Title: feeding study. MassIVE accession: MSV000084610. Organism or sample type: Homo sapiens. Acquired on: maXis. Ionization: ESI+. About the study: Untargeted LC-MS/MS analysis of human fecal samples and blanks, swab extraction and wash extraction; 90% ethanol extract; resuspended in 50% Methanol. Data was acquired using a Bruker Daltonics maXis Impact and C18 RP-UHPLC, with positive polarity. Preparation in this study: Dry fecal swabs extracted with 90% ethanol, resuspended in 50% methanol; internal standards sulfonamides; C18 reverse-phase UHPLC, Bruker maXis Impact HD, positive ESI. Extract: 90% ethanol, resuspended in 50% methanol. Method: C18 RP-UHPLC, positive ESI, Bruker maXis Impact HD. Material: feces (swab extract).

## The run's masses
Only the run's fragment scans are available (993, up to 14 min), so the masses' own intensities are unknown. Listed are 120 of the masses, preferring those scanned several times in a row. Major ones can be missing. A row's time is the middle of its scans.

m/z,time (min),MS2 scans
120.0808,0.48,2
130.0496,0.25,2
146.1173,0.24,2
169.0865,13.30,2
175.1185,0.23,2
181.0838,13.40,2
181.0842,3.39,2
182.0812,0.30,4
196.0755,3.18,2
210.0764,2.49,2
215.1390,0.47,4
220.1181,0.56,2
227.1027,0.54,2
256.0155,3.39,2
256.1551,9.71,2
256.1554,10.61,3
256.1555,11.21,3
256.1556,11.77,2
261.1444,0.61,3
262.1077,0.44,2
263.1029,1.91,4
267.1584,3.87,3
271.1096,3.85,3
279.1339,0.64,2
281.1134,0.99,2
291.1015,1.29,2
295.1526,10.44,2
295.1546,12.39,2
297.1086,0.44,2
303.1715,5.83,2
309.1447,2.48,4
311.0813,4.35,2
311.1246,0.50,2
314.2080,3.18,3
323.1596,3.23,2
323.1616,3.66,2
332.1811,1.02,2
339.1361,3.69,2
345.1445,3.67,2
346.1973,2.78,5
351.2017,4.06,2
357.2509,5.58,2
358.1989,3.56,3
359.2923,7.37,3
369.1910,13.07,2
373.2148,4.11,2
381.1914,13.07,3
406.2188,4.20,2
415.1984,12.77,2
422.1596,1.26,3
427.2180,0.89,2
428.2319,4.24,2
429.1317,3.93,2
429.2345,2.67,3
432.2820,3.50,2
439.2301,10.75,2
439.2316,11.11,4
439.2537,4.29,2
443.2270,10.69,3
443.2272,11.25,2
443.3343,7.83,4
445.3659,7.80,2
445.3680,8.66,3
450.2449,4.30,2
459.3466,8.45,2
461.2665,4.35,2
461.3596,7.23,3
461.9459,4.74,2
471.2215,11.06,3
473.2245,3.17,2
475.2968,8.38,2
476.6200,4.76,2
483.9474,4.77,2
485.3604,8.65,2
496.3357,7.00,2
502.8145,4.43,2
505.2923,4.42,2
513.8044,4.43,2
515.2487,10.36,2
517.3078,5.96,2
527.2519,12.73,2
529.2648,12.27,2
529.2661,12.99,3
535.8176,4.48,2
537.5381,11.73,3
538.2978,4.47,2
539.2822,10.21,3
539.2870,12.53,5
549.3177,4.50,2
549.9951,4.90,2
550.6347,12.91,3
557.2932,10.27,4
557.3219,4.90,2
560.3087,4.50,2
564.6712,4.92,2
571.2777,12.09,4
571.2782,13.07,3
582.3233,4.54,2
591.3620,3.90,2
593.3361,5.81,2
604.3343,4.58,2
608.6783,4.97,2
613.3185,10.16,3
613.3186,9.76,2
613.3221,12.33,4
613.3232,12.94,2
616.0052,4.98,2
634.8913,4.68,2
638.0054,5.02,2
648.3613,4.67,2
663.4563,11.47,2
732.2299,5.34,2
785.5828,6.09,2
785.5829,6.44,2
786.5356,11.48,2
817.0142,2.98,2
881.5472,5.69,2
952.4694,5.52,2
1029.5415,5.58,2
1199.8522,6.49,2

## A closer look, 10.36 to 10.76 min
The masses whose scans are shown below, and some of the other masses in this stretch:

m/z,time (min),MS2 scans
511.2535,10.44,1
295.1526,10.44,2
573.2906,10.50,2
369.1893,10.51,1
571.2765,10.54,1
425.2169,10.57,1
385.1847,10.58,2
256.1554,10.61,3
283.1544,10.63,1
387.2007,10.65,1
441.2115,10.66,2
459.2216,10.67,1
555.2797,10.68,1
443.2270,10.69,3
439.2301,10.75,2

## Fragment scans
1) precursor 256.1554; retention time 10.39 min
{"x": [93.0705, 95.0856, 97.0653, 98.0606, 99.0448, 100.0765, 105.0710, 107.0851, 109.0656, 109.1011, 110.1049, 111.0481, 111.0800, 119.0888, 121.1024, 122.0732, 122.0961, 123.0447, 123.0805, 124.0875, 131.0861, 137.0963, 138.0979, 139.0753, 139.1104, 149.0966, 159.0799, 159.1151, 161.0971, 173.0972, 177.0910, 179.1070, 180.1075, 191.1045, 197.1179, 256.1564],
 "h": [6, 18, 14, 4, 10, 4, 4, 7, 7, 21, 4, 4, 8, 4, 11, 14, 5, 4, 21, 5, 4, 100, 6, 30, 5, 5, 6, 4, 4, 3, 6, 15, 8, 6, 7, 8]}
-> Ion formula C13H22NO4+; adduct and structure open. A better scan would help confirm this.
Fragment ions:
256.1564 C13H22NO4+ (precursor)
197.1179 C11H17O3+ loss of C2H5NO
179.1070 C11H15O2+ loss of C2H7NO2
177.0910 C11H13O2+
159.0799 C11H11O+
149.0966 C10H13O+ loss of C3H9NO3
139.0753 C8H11O2+ loss of C5H11NO2
137.0963 C9H13O+ loss of C4H9NO3
123.0805 C8H11O+ loss of C5H11NO3
122.0961 C8H12N+ loss of C5H10O4
121.1024 C9H13+ loss of C4H9NO4
111.0800 C7H11O+ loss of C6H11NO3
109.1011 C8H13+ loss of C5H9NO4
109.0656 C7H9O+ loss of C6H13NO3
107.0851 C8H11+ loss of C5H11NO4
105.0710 C8H9+ loss of C5H13NO4
100.0765 C5H10NO+ loss of C8H12O3
99.0448 C5H7O2+ loss of C8H15NO2
97.0653 C6H9O+ loss of C7H13NO3
95.0856 C7H11+ loss of C6H11NO4
93.0705 C7H9+ loss of C6H13NO4

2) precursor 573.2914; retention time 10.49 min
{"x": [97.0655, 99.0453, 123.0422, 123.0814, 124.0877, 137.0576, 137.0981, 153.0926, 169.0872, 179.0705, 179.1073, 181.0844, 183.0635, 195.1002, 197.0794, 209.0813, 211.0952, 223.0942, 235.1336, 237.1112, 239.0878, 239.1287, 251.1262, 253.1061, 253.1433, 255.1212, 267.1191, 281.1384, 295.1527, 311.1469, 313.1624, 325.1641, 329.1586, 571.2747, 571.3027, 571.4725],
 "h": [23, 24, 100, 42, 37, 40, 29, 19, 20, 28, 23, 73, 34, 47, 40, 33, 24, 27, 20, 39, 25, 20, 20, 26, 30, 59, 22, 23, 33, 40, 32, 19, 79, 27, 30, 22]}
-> Low-mass fragments fit 99.0453 C5H7O2+. Formula: undetermined. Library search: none.

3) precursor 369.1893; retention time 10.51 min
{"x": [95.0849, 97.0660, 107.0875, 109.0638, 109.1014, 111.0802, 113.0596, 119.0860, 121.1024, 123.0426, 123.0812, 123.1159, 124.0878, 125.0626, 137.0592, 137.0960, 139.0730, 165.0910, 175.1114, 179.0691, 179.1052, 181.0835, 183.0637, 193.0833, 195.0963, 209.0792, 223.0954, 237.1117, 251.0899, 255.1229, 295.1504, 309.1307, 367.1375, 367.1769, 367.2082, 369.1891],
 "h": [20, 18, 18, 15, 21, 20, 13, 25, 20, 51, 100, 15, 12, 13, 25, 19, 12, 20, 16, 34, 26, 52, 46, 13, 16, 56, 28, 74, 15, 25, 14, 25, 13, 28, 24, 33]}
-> C17H30NaO7+; most likely C17H30O7 as [M+Na]+. No structure assigned. A better scan would help confirm this.
Fragment ions:
369.1891 C17H30NaO7+ (precursor)
309.1307 C14H22NaO6+ loss of C3H8O
295.1504 C14H24NaO5+ loss of C3H6O2
251.0899 C11H16NaO5+ loss of C6H14O2
237.1117 C11H18NaO4+ loss of C6H12O3
223.0954 C10H16NaO4+ loss of C7H14O3
209.0792 C9H14NaO4+ loss of C8H16O3
193.0833 C9H14NaO3+ loss of C8H16O4
183.0637 C7H12NaO4+ loss of C10H18O3
181.0835 C8H14NaO3+ loss of C9H16O4
179.1052 C9H16NaO2+ loss of C8H14O5
175.1114 C12H15O+
165.0910 C10H13O2+
139.0730 C6H12NaO2+
137.0960 C9H13O+
137.0592 C8H9O2+
123.0812 C8H11O+
123.0426 C5H8NaO2+
121.1024 C9H13+
119.0860 C9H11+
113.0596 C6H9O2+
111.0802 C7H11O+
109.1014 C8H13+
97.0660 C6H9O+
95.0849 C7H11+

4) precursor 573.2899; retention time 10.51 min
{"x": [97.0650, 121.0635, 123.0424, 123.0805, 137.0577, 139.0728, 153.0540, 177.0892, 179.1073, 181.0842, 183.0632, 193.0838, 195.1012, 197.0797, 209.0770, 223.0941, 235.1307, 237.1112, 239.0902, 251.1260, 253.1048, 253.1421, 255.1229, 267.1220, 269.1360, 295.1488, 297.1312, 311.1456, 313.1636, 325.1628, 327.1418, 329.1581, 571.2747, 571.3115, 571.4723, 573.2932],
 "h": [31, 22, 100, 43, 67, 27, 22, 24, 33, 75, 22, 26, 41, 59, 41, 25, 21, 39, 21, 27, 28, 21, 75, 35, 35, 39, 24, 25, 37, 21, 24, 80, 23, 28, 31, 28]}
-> Formula candidates: C26H46NaO12+ 0.09. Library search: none.

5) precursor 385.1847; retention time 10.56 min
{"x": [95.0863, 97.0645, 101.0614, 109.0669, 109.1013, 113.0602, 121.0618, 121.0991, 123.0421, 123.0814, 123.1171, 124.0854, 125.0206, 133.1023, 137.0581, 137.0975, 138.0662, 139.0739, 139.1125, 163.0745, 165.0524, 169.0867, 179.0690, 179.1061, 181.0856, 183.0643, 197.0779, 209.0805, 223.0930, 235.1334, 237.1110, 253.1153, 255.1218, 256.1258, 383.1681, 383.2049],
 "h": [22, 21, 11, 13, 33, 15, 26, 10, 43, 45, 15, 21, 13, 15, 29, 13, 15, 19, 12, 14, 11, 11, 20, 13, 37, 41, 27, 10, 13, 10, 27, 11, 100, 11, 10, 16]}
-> Low-mass fragments fit 137.0975 C9H13O+, 133.1023 C10H13+, 123.1171 C9H15+, 109.1013 C8H13+, 101.0614 C5H9O2+, 95.0863 C7H11+. Formula candidates: C17H30NaO8+ 0.09. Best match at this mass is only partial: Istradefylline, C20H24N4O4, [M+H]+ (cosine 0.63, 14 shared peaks).

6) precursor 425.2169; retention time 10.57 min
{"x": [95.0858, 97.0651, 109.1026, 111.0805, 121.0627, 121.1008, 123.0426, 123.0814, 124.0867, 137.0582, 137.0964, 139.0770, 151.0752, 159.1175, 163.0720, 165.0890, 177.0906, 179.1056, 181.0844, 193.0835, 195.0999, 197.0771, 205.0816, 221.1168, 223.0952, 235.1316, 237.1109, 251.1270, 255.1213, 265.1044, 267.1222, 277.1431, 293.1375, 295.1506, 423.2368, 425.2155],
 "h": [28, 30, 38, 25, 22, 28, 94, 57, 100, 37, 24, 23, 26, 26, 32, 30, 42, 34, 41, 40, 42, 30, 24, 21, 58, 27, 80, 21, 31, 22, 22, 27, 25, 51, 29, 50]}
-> C20H34NaO8+; most likely C20H34O8 as [M+Na]+. No structure assigned. A better scan would help confirm this.
Fragment ions:
425.2155 C20H34NaO8+ (precursor)
295.1506 C14H24NaO5+ loss of C6H10O3
293.1375 C14H22NaO5+ loss of C6H12O3
277.1431 C14H22NaO4+ loss of C6H12O4
265.1044 C12H18NaO5+ loss of C8H16O3
197.0771 C8H14NaO4+
195.0999 C9H16NaO3+
193.0835 C9H14NaO3+
181.0844 C8H14NaO3+
177.0906 C11H13O2+
165.0890 C8H14NaO2+
163.0720 C8H12NaO2+
159.1175 C12H15+
151.0752 C9H11O2+
139.0770 C8H11O2+
137.0964 C9H13O+
137.0582 C6H10NaO2+
123.0814 C8H11O+
123.0426 C5H8NaO2+
121.1008 C9H13+
121.0627 C6H10NaO+
111.0805 C7H11O+
109.1026 C8H13+
97.0651 C6H9O+
95.0858 C7H11+

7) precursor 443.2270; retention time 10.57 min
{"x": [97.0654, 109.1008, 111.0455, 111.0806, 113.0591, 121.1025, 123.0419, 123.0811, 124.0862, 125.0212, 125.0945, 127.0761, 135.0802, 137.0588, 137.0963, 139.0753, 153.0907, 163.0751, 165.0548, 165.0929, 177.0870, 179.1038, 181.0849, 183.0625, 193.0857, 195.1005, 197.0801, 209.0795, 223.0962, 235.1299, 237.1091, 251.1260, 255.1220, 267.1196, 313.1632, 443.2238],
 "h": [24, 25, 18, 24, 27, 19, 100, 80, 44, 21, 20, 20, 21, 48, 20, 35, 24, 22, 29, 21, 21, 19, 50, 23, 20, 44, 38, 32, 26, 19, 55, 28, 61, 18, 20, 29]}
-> Ion formula probably C20H36NaO9+. A better scan would help confirm this.
Fragment ions:
443.2238 C20H36NaO9+ (precursor)
267.1196 C12H20NaO5+ loss of C8H16O4
251.1260 C12H20NaO4+ loss of C8H16O5
237.1091 C11H18NaO4+
235.1299 C12H20NaO3+
193.0857 C11H13O3+
183.0625 C7H12NaO4+
179.1038 C9H16NaO2+
165.0548 C9H9O3+
163.0751 C10H11O2+
153.0907 C9H13O2+
139.0753 C8H11O2+
137.0963 C9H13O+
135.0802 C9H11O+
127.0761 C7H11O2+
125.0945 C6H14NaO+
125.0212 C4H6NaO3+
123.0811 C8H11O+
123.0419 C5H8NaO2+
121.1025 C9H13+
113.0591 C6H9O2+
111.0806 C7H11O+
111.0455 C6H7O2+
109.1008 C8H13+
97.0654 C6H9O+

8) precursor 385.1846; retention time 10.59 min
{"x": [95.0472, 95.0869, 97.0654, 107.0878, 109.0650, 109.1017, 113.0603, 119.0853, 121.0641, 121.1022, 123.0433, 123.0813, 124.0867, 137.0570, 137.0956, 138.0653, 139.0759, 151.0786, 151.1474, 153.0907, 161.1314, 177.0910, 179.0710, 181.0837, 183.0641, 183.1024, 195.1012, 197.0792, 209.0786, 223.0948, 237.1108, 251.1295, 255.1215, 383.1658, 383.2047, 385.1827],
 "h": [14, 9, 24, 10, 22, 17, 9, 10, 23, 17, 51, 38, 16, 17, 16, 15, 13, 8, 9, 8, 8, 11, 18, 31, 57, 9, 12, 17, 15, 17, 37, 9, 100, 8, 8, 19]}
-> Low-mass fragments fit 121.1022 C9H13+, 109.1017 C8H13+, 95.0869 C7H11+. Formula candidates: C17H30NaO8+ 0.10. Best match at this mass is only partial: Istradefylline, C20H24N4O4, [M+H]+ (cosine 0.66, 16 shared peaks).

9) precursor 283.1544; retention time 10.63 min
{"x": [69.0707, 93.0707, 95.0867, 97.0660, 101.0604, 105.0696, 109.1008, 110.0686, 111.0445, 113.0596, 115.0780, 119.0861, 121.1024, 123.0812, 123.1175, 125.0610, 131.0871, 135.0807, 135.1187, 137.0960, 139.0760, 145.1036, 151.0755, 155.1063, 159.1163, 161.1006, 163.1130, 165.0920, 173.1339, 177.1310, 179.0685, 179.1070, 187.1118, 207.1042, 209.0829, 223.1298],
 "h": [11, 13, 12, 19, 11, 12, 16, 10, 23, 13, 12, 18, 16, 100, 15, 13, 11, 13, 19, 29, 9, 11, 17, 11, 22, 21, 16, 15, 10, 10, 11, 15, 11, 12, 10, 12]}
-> C15H23O5+; most likely C15H22O5 as [M+H]+. No structure assigned.
Ranked candidates for C15H22O5 [M+H]+:
artemisinin, CC1CCC2C(C)C(=O)OC3OC4(C)CCC1C32OO4 (0.48)
3,4-dimethyl-5-carboxyethyl-2-furanhexanoic acid, Cc1c(CCCCCC(=O)O)oc(CCC(=O)O)c1C (0.04)
something else (0.48)
Fragment ions:
209.0829 C11H13O4+ loss of C4H10O
187.1118 C13H15O+
179.1070 C11H15O2+ loss of C4H8O3
173.1339 C13H17+ loss of C2H6O5
165.0920 C10H13O2+ loss of C5H10O3
163.1130 C11H15O+ loss of C4H8O4
159.1163 C12H15+ loss of C3H8O5
155.1063 C9H15O2+ loss of C6H8O3
151.0755 C9H11O2+ loss of C6H12O3
139.0760 C8H11O2+ loss of C7H12O3
137.0960 C9H13O+ loss of C6H10O4
135.0807 C9H11O+ loss of C6H12O4
131.0871 C10H11+ loss of C5H12O5
125.0610 C7H9O2+ loss of C8H14O3
123.1175 C9H15+ loss of C6H8O5
123.0812 C8H11O+ loss of C7H12O4
121.1024 C9H13+ loss of C6H10O5
119.0861 C9H11+ loss of C6H12O5
113.0596 C6H9O2+ loss of C9H14O3
111.0445 C6H7O2+ loss of C9H16O3
109.1008 C8H13+ loss of C7H10O5
105.0696 C8H9+ loss of C7H14O5
101.0604 C5H9O2+ loss of C10H14O3
97.0660 C6H9O+ loss of C9H14O4
95.0867 C7H11+ loss of C8H12O5
93.0707 C7H9+ loss of C8H14O5
69.0707 C5H9+

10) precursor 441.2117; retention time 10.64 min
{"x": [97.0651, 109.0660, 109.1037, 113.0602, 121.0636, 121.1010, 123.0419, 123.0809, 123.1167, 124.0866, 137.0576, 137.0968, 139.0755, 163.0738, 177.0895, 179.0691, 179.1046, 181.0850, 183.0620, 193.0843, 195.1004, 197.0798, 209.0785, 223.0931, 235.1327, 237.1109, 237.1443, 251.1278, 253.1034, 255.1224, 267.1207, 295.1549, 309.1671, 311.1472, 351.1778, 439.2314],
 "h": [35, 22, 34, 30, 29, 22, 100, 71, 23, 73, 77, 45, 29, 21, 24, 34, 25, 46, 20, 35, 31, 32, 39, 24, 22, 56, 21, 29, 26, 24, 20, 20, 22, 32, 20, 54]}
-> Ion formula probably C20H34NaO9+. A better scan would help confirm this.
Fragment ions:
309.1671 C15H26NaO5+ loss of C5H8O4
295.1549 C16H23O5+
253.1034 C11H18NaO5+ loss of C9H16O4
223.0931 C10H16NaO4+
209.0785 C9H14NaO4+
193.0843 C9H14NaO3+
183.0620 C7H12NaO4+
179.1046 C9H16NaO2+
177.0895 C9H14NaO2+
163.0738 C8H12NaO2+
139.0755 C8H11O2+
137.0968 C9H13O+
137.0576 C6H10NaO2+
123.1167 C9H15+
123.0809 C8H11O+
123.0419 C5H8NaO2+
121.1010 C9H13+
113.0602 C6H9O2+
109.0660 C7H9O+
97.0651 C6H9O+

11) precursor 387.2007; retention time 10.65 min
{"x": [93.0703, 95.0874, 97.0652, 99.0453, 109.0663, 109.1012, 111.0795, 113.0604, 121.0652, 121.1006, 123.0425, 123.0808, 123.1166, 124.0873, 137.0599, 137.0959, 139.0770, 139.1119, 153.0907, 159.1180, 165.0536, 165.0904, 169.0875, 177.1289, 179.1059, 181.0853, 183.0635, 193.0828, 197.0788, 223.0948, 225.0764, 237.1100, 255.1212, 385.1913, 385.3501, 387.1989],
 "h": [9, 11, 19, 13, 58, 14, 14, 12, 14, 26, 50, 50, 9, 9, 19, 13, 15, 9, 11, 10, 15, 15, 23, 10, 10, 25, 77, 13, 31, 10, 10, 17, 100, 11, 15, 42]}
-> Ion formula probably C17H32NaO8+. Another ion of the same compound would help confirm this.
Fragment ions:
387.1989 C17H32NaO8+ (precursor)
255.1212 C11H20NaO5+ loss of C6H12O3
237.1100 C11H18NaO4+ loss of C6H14O4
223.0948 C10H16NaO4+ loss of C7H16O4
197.0788 C8H14NaO4+ loss of C9H18O4
193.0828 C9H14NaO3+ loss of C8H18O5
183.0635 C7H12NaO4+
177.1289 C12H17O+
169.0875 C9H13O3+
159.1180 C12H15+
153.0907 C9H13O2+
139.1119 C9H15O+
139.0770 C8H11O2+
137.0959 C9H13O+
137.0599 C8H9O2+
123.1166 C9H15+
123.0808 C8H11O+
123.0425 C5H8NaO2+
121.1006 C9H13+
121.0652 C8H9O+
113.0604 C6H9O2+
109.1012 C8H13+
109.0663 C7H9O+
99.0453 C5H7O2+
97.0652 C6H9O+
93.0703 C7H9+

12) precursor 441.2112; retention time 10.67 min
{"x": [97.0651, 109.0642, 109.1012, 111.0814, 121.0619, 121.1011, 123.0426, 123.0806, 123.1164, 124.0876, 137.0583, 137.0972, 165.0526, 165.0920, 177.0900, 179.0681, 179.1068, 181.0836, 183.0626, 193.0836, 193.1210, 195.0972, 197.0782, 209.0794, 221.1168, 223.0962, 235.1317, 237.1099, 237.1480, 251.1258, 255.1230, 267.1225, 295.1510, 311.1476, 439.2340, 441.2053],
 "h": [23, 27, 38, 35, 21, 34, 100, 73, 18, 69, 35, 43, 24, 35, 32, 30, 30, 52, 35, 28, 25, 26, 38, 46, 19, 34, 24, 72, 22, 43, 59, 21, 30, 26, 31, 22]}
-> Precursor loses C6H10O4 to 295.1510. Formula: undetermined. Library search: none.

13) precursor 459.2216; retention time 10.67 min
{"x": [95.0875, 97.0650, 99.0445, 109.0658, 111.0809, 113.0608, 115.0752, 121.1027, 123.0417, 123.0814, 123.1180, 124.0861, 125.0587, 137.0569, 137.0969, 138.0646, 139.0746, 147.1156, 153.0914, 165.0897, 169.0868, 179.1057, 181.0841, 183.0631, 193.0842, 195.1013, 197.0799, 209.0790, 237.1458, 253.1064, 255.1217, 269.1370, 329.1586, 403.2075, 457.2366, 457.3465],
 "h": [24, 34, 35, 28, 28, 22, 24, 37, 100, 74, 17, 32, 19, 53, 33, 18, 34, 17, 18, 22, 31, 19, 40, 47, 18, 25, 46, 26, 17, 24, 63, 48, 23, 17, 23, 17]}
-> Low-mass fragments fit 123.1180 C9H15+, 121.1027 C9H13+, 113.0608 C6H9O2+. Formula candidates: C20H36NaO10+ 0.11. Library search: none.

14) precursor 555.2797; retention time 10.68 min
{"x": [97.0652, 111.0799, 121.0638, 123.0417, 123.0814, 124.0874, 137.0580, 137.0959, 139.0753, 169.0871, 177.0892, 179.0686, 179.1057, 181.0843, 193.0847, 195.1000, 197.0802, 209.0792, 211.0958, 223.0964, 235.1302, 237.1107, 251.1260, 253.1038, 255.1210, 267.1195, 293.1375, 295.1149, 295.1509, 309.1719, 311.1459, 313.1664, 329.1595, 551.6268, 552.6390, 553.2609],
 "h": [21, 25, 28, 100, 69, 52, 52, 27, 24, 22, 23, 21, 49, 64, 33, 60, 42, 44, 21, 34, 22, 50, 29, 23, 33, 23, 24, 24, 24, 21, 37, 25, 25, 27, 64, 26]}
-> Formula: undetermined. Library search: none.

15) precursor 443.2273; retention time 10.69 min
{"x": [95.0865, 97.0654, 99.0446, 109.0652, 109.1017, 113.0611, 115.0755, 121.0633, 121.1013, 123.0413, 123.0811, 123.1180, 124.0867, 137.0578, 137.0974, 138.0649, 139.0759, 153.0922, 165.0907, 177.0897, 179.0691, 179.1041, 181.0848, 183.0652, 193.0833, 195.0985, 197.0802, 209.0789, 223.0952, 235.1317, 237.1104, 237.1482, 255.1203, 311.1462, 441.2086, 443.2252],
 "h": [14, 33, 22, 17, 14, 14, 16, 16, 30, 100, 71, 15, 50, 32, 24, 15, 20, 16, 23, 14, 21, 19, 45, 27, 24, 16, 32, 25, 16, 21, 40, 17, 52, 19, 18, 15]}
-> Ion formula probably C20H36NaO9+. A better scan would help confirm this.
Fragment ions:
443.2252 C20H36NaO9+ (precursor)
311.1462 C14H24NaO6+ loss of C6H12O3
255.1203 C11H20NaO5+ loss of C9H16O4
209.0789 C9H14NaO4+
195.0985 C9H16NaO3+
193.0833 C9H14NaO3+
183.0652 C9H11O4+
179.1041 C9H16NaO2+
165.0907 C10H13O2+
153.0922 C9H13O2+
139.0759 C8H11O2+
137.0974 C9H13O+
137.0578 C6H10NaO2+
123.1180 C9H15+
123.0811 C8H11O+
123.0413 C5H8NaO2+
121.1013 C9H13+
121.0633 C6H10NaO+
115.0755 C6H11O2+
113.0611 C6H9O2+
109.1017 C8H13+
109.0652 C7H9O+
99.0446 C5H7O2+
97.0654 C6H9O+
95.0865 C7H11+

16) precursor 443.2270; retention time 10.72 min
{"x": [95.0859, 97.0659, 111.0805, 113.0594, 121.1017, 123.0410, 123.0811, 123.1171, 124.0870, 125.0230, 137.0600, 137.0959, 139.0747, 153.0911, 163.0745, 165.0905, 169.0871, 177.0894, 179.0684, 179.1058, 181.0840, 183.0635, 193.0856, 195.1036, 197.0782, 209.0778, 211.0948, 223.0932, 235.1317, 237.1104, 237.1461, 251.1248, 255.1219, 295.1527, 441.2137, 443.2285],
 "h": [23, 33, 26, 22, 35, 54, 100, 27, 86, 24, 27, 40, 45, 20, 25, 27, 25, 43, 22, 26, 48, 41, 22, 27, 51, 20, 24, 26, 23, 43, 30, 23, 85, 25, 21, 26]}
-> Ion formula probably C20H36NaO9+. A better scan would help confirm this.
Fragment ions:
443.2285 C20H36NaO9+ (precursor)
295.1527 C14H24NaO5+ loss of C6H12O4
251.1248 C12H20NaO4+ loss of C8H16O5
237.1461 C12H22NaO3+
223.0932 C10H16NaO4+
211.0948 C9H16NaO4+
209.0778 C9H14NaO4+
197.0782 C8H14NaO4+
195.1036 C11H15O3+
183.0635 C7H12NaO4+
181.0840 C8H14NaO3+
179.0684 C8H12NaO3+
177.0894 C9H14NaO2+
169.0871 C9H13O3+
165.0905 C10H13O2+
153.0911 C9H13O2+
137.0959 C9H13O+
137.0600 C8H9O2+
125.0230 C6H5O3+
123.1171 C9H15+
123.0811 C8H11O+
123.0410 C5H8NaO2+
121.1017 C9H13+
113.0594 C6H9O2+
111.0805 C7H11O+
97.0659 C6H9O+
95.0859 C7H11+

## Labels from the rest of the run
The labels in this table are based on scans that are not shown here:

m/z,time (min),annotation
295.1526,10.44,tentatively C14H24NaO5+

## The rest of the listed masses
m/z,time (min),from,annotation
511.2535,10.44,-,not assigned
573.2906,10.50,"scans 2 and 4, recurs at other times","not assigned (perhaps background, or a peak's tail)"
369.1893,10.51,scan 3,probably C17H30O7 [M+Na]+
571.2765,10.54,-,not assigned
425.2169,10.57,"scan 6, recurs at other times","probably C20H34O8 [M+Na]+ (perhaps background, or a peak's tail)"
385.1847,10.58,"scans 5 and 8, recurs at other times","not assigned (perhaps background, or a peak's tail)"
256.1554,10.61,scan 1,probably C13H22NO4+
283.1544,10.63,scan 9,probably C15H22O5 [M+H]+
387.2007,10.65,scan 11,tentatively C17H32NaO8+
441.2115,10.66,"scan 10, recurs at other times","tentatively C20H34NaO9+ (perhaps background, or a peak's tail)"
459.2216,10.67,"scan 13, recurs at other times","not assigned (perhaps background, or a peak's tail)"
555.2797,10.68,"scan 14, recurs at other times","not assigned (perhaps background, or a peak's tail)"
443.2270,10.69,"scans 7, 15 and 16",tentatively C20H36NaO9+
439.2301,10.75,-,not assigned